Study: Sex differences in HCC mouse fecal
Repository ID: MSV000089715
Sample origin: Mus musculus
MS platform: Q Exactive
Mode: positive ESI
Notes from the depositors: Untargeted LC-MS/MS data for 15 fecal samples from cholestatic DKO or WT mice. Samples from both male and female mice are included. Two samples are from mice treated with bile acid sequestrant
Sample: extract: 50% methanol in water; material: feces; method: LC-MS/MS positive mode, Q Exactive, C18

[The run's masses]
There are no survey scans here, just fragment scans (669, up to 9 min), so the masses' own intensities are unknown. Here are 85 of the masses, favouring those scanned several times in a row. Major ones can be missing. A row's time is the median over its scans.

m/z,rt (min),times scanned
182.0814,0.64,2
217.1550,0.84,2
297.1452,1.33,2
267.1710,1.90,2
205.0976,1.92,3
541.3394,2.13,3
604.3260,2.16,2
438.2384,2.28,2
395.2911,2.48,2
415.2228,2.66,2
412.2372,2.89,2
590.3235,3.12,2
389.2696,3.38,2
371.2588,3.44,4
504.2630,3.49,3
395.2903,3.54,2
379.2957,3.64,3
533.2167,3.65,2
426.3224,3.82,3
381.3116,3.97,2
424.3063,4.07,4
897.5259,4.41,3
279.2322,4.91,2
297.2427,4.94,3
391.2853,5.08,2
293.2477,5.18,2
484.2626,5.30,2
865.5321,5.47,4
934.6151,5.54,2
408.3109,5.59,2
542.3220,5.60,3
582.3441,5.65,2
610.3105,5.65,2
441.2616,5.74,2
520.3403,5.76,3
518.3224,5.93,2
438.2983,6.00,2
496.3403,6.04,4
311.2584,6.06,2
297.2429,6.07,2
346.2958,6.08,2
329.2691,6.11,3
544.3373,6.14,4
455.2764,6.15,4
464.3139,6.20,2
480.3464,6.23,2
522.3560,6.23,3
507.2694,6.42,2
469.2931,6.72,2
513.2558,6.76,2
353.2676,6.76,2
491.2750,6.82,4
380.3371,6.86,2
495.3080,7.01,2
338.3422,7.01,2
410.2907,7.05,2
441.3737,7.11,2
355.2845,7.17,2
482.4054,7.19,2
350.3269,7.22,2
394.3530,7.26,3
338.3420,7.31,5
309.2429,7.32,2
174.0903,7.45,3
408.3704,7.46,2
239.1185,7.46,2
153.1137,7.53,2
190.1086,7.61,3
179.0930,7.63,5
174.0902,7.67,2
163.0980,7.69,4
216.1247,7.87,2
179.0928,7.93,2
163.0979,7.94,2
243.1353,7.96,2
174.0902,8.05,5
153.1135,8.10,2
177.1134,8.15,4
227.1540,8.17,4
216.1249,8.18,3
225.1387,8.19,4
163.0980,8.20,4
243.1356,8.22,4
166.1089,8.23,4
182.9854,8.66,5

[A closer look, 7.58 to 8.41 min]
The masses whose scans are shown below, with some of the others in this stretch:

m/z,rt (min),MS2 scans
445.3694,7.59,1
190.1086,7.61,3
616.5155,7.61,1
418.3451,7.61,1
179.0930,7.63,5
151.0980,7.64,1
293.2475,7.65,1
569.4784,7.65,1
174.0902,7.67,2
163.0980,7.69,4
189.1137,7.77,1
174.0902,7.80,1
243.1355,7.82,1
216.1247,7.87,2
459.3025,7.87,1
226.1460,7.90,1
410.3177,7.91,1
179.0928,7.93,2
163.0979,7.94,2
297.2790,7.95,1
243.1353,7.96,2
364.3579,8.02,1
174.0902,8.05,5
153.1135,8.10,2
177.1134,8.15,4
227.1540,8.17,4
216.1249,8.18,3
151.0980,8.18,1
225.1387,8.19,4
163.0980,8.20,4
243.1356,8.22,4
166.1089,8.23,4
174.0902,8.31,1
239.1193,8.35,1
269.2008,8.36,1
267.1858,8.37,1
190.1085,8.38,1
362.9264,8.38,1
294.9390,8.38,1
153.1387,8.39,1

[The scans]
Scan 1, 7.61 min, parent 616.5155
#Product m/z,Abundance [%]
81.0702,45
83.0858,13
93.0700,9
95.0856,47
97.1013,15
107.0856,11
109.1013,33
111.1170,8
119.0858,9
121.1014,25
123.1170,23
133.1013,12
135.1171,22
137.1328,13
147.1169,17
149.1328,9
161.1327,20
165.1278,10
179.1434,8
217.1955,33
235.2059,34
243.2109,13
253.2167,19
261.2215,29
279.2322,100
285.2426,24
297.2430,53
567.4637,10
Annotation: Ion formula C35H70NO7+; adduct and structure open. Estimated probability 1.00.
Annotated peaks:
- 81.0702 C6H9+
- 83.0858 C6H11+
- 93.0700 C7H9+
- 95.0856 C7H11+
- 97.1013 C7H13+
- 107.0856 C8H11+
- 109.1013 C8H13+
- 111.1170 C8H15+
- 119.0858 C9H11+
- 121.1014 C9H13+
- 123.1170 C9H15+
- 133.1013 C10H13+
- 135.1171 C10H15+
- 137.1328 C10H17+
- 147.1169 C11H15+
- 149.1328 C11H17+
- 161.1327 C12H17+
- 165.1278 C11H17O+
- 179.1434 C12H19O+
- 217.1955 C16H25+
- 235.2059 C16H27O+
- 243.2109 C18H27+
- 253.2167 C16H29O2+
- 261.2215 C18H29O+
- 279.2322 C18H31O2+
- 285.2426 C17H33O3+
- 297.2430 C18H33O3+
- 567.4637 C34H63O6+

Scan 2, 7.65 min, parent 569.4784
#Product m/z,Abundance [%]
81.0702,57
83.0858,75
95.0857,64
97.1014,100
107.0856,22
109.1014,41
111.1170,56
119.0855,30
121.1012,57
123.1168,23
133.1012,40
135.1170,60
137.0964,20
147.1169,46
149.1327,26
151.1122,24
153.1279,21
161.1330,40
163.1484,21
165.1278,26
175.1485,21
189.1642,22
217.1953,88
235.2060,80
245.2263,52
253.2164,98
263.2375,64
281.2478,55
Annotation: Ion C34H65O6+; neutral C34H64O6, RDBE 3; structure open.
Annotated peaks:
- 81.0702 C6H9+
- 83.0858 C6H11+
- 95.0857 C7H11+
- 97.1014 C7H13+
- 107.0856 C8H11+
- 109.1014 C8H13+
- 111.1170 C8H15+
- 119.0855 C9H11+
- 121.1012 C9H13+
- 123.1168 C9H15+
- 133.1012 C10H13+
- 135.1170 C10H15+
- 137.0964 C9H13O+
- 147.1169 C11H15+
- 149.1327 C11H17+
- 151.1122 C10H15O+
- 153.1279 C10H17O+
- 161.1330 C12H17+
- 163.1484 C12H19+
- 165.1278 C11H17O+
- 175.1485 C13H19+
- 189.1642 C14H21+
- 217.1953 C16H25+
- 235.2060 C16H27O+
- 245.2263 C18H29+
- 253.2164 C16H29O2+
- 263.2375 C18H31O+
- 281.2478 C18H33O2+

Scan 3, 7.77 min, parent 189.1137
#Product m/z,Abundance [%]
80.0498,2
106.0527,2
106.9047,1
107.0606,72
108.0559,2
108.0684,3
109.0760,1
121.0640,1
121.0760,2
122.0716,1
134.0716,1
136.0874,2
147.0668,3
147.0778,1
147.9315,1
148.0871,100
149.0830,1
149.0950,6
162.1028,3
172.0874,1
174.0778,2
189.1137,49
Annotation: Ion formula C10H13N4+; adduct and structure open. Estimated probability 0.99.
Annotated peaks:
- 107.0606 C6H7N2+ (C4H6N2 lost)
- 148.0871 C8H10N3+ (C2H3N lost)
- 189.1137 C10H13N4+ (precursor)

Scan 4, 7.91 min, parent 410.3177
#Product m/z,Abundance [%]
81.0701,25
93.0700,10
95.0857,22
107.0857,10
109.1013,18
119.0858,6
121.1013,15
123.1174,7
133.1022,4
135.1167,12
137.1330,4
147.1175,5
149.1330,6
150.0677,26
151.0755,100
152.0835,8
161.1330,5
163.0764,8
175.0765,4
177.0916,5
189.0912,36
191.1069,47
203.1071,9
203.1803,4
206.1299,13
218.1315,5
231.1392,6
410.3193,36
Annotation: The ion is best explained as C28H42O2+.
Annotated peaks:
- 81.0701 C6H9+
- 93.0700 C7H9+
- 95.0857 C7H11+
- 107.0857 C8H11+
- 109.1013 C8H13+
- 119.0858 C9H11+
- 121.1013 C9H13+
- 123.1174 C9H15+
- 133.1022 C10H13+
- 135.1167 C10H15+
- 137.1330 C10H17+
- 147.1175 C11H15+
- 149.1330 C11H17+
- 150.0677 C9H10O2+•
- 151.0755 C9H11O2+
- 161.1330 C12H17+
- 163.0764 C10H11O2+
- 175.0765 C11H11O2+
- 177.0916 C11H13O2+
- 189.0912 C12H13O2+
- 191.1069 C12H15O2+
- 203.1071 C13H15O2+
- 206.1299 C13H18O2+•
- 231.1392 C15H19O2+
- 410.3193 C28H42O2+ (precursor)

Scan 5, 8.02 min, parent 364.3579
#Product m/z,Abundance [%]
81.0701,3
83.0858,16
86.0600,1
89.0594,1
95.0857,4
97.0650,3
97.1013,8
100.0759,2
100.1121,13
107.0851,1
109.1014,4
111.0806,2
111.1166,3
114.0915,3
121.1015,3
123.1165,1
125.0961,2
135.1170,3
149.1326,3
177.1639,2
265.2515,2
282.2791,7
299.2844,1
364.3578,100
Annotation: C24H46NO+; most likely C24H45NO as [M+H]+. No structure assigned. Estimated probability 0.87.
Annotated peaks:
- 81.0701 C6H9+
- 83.0858 C6H11+
- 86.0600 C4H8NO+
- 95.0857 C7H11+
- 97.0650 C6H9O+
- 97.1013 C7H13+
- 100.0759 C5H10NO+
- 100.1121 C6H14N+
- 107.0851 C8H11+
- 109.1014 C8H13+
- 111.0806 C7H11O+
- 111.1166 C8H15+
- 114.0915 C6H12NO+
- 121.1015 C9H13+
- 123.1165 C9H15+
- 125.0961 C8H13O+
- 135.1170 C10H15+
- 149.1326 C11H17+
- 177.1639 C13H21+
- 282.2791 C18H36NO+ (C6H10 lost)
- 364.3578 C24H46NO+ (precursor)

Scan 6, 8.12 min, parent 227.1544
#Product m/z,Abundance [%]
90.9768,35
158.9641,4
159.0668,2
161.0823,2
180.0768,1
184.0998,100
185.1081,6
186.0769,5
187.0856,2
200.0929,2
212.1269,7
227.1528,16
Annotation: [M+H]+ of C15H18N2: N-Isopropyl-N-phenyl-p-phenylenediamine, CC(C)Nc1ccc(Nc2ccccc2)cc1. Estimated probability 0.99. Class: Organonitrogen compounds.
Annotated peaks:
- 184.0998 C12H12N2+•
- 185.1081 C12H13N2+ (C3H6 lost)
- 227.1528 C15H19N2+ (precursor)
Ranked candidates for C15H18N2 [M+H]+:
- N-Isopropyl-N-phenyl-p-phenylenediamine, CC(C)Nc1ccc(Nc2ccccc2)cc1 0.99
- something else 0.01

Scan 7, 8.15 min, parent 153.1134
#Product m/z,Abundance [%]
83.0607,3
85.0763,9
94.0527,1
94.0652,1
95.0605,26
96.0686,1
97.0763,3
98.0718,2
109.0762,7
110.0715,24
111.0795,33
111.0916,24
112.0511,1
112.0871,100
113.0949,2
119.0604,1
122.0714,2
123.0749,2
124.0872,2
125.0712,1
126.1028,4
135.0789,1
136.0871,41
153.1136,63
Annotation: Ion formula C7H13N4+; adduct and structure open. Estimated probability 1.00.
Annotated peaks:
- 85.0763 C4H9N2+ (C3H4N2 lost)
- 95.0605 C5H7N2+ (C2H6N2 lost)
- 109.0762 C6H9N2+ (CH4N2 lost)
- 110.0715 C5H8N3+ (C2H5N lost)
- 111.0916 C6H11N2+ (CH2N2 lost)
- 112.0871 C5H10N3+ (C2H3N lost)
- 136.0871 C7H10N3+ (NH3 lost)
- 153.1136 C7H13N4+ (precursor)

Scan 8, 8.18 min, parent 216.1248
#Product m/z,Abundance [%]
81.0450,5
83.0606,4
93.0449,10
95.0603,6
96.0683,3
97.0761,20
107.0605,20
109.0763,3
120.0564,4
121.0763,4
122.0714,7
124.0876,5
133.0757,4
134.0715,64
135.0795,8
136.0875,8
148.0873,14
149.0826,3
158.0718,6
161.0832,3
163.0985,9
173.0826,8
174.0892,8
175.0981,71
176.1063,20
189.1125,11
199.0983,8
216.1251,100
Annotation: Ion formula C11H14N5+; adduct and structure open. Estimated probability 1.00.
Annotated peaks:
- 81.0450 C4H5N2+
- 83.0606 C4H7N2+
- 93.0449 C5H5N2+
- 95.0603 C5H7N2+
- 97.0761 C5H9N2+
- 107.0605 C6H7N2+
- 109.0763 C6H9N2+
- 120.0564 C6H6N3+ (C5H8N2 lost)
- 121.0763 C7H9N2+ (C4H5N3 lost)
- 122.0714 C6H8N3+ (C5H6N2 lost)
- 124.0876 C6H10N3+ (C5H4N2 lost)
- 133.0757 C8H9N2+ (C3H5N3 lost)
- 134.0715 C7H8N3+ (C4H6N2 lost)
- 135.0795 C7H9N3+•
- 136.0875 C7H10N3+ (C4H4N2 lost)
- 148.0873 C8H10N3+ (C3H4N2 lost)
- 149.0826 C7H9N4+ (C4H5N lost)
- 158.0718 C9H8N3+ (C2H6N2 lost)
- 161.0832 C8H9N4+ (C3H5N lost)
- 163.0985 C8H11N4+ (C3H3N lost)
- 173.0826 C9H9N4+ (C2H5N lost)
- 175.0981 C9H11N4+ (C2H3N lost)
- 176.1063 C9H12N4+•
- 199.0983 C11H11N4+ (NH3 lost)
- 216.1251 C11H14N5+ (precursor)

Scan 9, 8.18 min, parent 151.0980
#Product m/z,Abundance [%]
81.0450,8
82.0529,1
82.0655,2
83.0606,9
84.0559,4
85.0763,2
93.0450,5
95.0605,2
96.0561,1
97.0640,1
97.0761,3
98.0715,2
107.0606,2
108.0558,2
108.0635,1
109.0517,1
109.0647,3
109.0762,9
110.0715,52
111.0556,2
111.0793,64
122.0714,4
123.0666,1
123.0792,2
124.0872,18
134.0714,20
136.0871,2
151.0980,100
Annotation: Ion formula C7H11N4+; adduct and structure open. Estimated probability 0.99.
Annotated peaks:
- 81.0450 C4H5N2+ (C3H6N2 lost)
- 83.0606 C4H7N2+ (C3H4N2 lost)
- 84.0559 C3H6N3+ (C4H5N lost)
- 93.0450 C5H5N2+ (C2H6N2 lost)
- 97.0761 C5H9N2+ (C2H2N2 lost)
- 109.0762 C6H9N2+ (CH2N2 lost)
- 110.0715 C5H8N3+ (C2H3N lost)
- 122.0714 C6H8N3+ (CH3N lost)
- 124.0872 C6H10N3+ (HCN lost)
- 134.0714 C7H8N3+ (NH3 lost)
- 151.0980 C7H11N4+ (precursor)

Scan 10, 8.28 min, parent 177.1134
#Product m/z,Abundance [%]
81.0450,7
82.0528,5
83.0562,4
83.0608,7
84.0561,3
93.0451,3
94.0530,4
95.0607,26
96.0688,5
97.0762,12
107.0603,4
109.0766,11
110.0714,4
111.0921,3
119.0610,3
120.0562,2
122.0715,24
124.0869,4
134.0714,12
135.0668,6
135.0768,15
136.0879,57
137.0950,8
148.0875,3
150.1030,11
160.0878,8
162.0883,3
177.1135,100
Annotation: Ion formula C9H13N4+; adduct and structure open. Estimated probability 1.00.
Annotated peaks:
- 81.0450 C4H5N2+ (C5H8N2 lost)
- 83.0608 C4H7N2+ (C5H6N2 lost)
- 84.0561 C3H6N3+ (C6H7N lost)
- 93.0451 C5H5N2+ (C4H8N2 lost)
- 95.0607 C5H7N2+ (C4H6N2 lost)
- 97.0762 C5H9N2+ (C4H4N2 lost)
- 107.0603 C6H7N2+ (C3H6N2 lost)
- 109.0766 C6H9N2+ (C3H4N2 lost)
- 110.0714 C5H8N3+ (C4H5N lost)
- 111.0921 C6H11N2+ (C3H2N2 lost)
- 119.0610 C7H7N2+ (C2H6N2 lost)
- 120.0562 C6H6N3+ (C3H7N lost)
- 122.0715 C6H8N3+ (C3H5N lost)
- 124.0869 C6H10N3+ (C3H3N lost)
- 134.0714 C7H8N3+ (C2H5N lost)
- 135.0668 C6H7N4+ (C3H6 lost)
- 136.0879 C7H10N3+ (C2H3N lost)
- 137.0950 C7H11N3+•
- 148.0875 C8H10N3+ (CH3N lost)
- 150.1030 C8H12N3+ (HCN lost)
- 160.0878 C9H10N3+ (NH3 lost)
- 177.1135 C9H13N4+ (precursor)

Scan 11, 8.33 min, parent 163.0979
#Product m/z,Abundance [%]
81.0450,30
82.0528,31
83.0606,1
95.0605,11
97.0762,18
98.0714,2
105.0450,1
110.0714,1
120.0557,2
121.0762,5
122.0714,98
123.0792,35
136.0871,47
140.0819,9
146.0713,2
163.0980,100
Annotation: Ion formula C8H11N4+; adduct and structure open. Estimated probability 1.00.
Annotated peaks:
- 81.0450 C4H5N2+ (C4H6N2 lost)
- 95.0605 C5H7N2+ (C3H4N2 lost)
- 97.0762 C5H9N2+ (C3H2N2 lost)
- 121.0762 C7H9N2+ (CH2N2 lost)
- 122.0714 C6H8N3+ (C2H3N lost)
- 123.0792 C6H9N3+•
- 136.0871 C7H10N3+ (HCN lost)
- 163.0980 C8H11N4+ (precursor)

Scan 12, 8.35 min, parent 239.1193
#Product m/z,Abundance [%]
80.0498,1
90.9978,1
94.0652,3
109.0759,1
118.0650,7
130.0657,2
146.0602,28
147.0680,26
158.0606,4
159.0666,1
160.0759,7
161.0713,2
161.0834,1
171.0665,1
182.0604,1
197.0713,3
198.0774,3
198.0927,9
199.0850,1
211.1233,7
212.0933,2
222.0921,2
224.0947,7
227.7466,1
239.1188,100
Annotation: Ion formula C15H15N2O+; adduct and structure open. Estimated probability 1.00.
Annotated peaks:
- 80.0498 C5H6N+
- 94.0652 C6H8N+
- 118.0650 C8H8N+
- 130.0657 C9H8N+
- 146.0602 C9H8NO+ (C6H7N lost)
- 147.0680 C9H9NO+•
- 158.0606 C10H8NO+ (C5H7N lost)
- 160.0759 C10H10NO+ (C5H5N lost)
- 161.0713 C9H9N2O+ (C6H6 lost)
- 197.0713 C12H9N2O+ (C3H6 lost)
- 211.1233 C14H15N2+ (CO lost)
- 222.0921 C15H12NO+ (NH3 lost)
- 224.0947 C14H12N2O+•
- 239.1188 C15H15N2O+ (precursor)

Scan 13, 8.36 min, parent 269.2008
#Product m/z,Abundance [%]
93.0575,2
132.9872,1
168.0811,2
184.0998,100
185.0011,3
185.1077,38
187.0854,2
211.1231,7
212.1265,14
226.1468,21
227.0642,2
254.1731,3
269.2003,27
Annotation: 6PPD, CC(C)CC(C)Nc1ccc(Nc2ccccc2)cc1 or a close isomer (C18H24N2, [M+H]+). Estimated probability 0.96.
Annotated peaks:
- 184.0998 C12H12N2+•
- 185.1077 C12H13N2+ (C6H12 lost)
- 211.1231 C14H15N2+ (C4H10 lost)
- 226.1468 C15H18N2+•
- 269.2003 C18H25N2+ (precursor)
Ranked candidates for C18H24N2 [M+H]+:
- 6PPD, CC(C)CC(C)Nc1ccc(Nc2ccccc2)cc1 0.47
- something else 0.53

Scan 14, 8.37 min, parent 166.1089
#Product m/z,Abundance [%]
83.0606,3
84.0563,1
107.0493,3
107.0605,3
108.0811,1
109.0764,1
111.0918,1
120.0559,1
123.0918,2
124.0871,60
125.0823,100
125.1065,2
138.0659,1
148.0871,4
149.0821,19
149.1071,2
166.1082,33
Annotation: Ion formula C7H12N5+; adduct and structure open. Estimated probability 1.00.
Annotated peaks:
- 124.0871 C6H10N3+ (CH2N2 lost)
- 125.0823 C5H9N4+ (C2H3N lost)
- 149.0821 C7H9N4+ (NH3 lost)
- 166.1082 C7H12N5+ (precursor)

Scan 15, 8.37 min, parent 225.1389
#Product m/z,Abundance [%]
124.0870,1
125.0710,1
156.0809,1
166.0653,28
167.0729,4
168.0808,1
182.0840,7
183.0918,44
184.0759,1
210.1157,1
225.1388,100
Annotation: C15H17N2+; most likely C15H16N2 as [M+H]+. No structure assigned. Estimated probability 0.99.
Annotated peaks:
- 166.0653 C12H8N+ (C3H9N lost)
- 182.0840 C12H10N2+•
- 183.0918 C12H11N2+ (C3H6 lost)
- 225.1388 C15H17N2+ (precursor)

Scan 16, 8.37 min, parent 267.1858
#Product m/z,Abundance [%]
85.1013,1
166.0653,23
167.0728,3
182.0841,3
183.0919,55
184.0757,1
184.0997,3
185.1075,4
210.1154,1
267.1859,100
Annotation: Ion formula C18H23N2+; adduct and structure open. Estimated probability 1.00.
Annotated peaks:
- 166.0653 C12H8N+
- 183.0919 C12H11N2+ (C6H12 lost)
- 185.1075 C12H13N2+ (C6H10 lost)
- 267.1859 C18H23N2+ (precursor)
Ranked candidates for C18H22N2 [M+H]+:
- CC(C)CC(C)N=C1C=CC(=Nc2ccccc2)C=C1 0.30
- CCC(C)C(C)N=C1C=CC(=Nc2ccccc2)C=C1 0.04
- something else 0.66

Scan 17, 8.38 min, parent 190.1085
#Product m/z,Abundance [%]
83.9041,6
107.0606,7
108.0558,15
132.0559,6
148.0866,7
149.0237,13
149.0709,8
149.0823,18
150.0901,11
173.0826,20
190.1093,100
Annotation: Best ion formula, uncertain: C9H12N5+. Estimated probability 0.89.
Annotated peaks:
- 107.0606 C6H7N2+ (C3H5N3 lost)
- 108.0558 C5H6N3+ (C4H6N2 lost)
- 132.0559 C7H6N3+ (C2H6N2 lost)
- 148.0866 C8H10N3+ (CH2N2 lost)
- 149.0823 C7H9N4+ (C2H3N lost)
- 150.0901 C7H10N4+•
- 173.0826 C9H9N4+ (NH3 lost)
- 190.1093 C9H12N5+ (precursor)

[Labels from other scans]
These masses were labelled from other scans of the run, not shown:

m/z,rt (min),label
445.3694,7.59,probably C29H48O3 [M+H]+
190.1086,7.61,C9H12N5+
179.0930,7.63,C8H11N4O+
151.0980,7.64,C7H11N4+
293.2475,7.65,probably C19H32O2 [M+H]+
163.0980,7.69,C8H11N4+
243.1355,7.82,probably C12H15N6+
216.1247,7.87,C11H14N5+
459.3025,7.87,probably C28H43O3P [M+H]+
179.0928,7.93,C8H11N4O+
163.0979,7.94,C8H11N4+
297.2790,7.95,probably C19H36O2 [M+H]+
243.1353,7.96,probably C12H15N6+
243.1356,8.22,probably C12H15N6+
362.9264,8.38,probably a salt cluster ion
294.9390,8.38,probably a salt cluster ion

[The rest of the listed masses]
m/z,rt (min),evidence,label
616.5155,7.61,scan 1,C35H70NO7+
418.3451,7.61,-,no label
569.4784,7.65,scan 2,C34H65O6+
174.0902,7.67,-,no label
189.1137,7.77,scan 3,C10H13N4+
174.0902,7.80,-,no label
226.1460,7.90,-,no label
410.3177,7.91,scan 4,C28H42O2+
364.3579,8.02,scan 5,probably C24H45NO [M+H]+
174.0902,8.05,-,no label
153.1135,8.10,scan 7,C7H13N4+
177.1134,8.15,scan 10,C9H13N4+
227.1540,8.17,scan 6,"N-Isopropyl-N-phenyl-p-phenylenediamine, C15H18N2 [M+H]+, usually a lab contaminant"
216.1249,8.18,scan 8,C11H14N5+
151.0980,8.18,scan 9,C7H11N4+
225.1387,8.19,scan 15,probably C15H16N2 [M+H]+
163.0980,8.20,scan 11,C8H11N4+
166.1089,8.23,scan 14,C7H12N5+
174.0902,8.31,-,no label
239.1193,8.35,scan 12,C15H15N2O+
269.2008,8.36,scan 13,"6PPD or an isomer, C18H24N2 [M+H]+, usually a lab contaminant"
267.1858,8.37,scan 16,C18H23N2+
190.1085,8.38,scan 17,tentatively C9H12N5+
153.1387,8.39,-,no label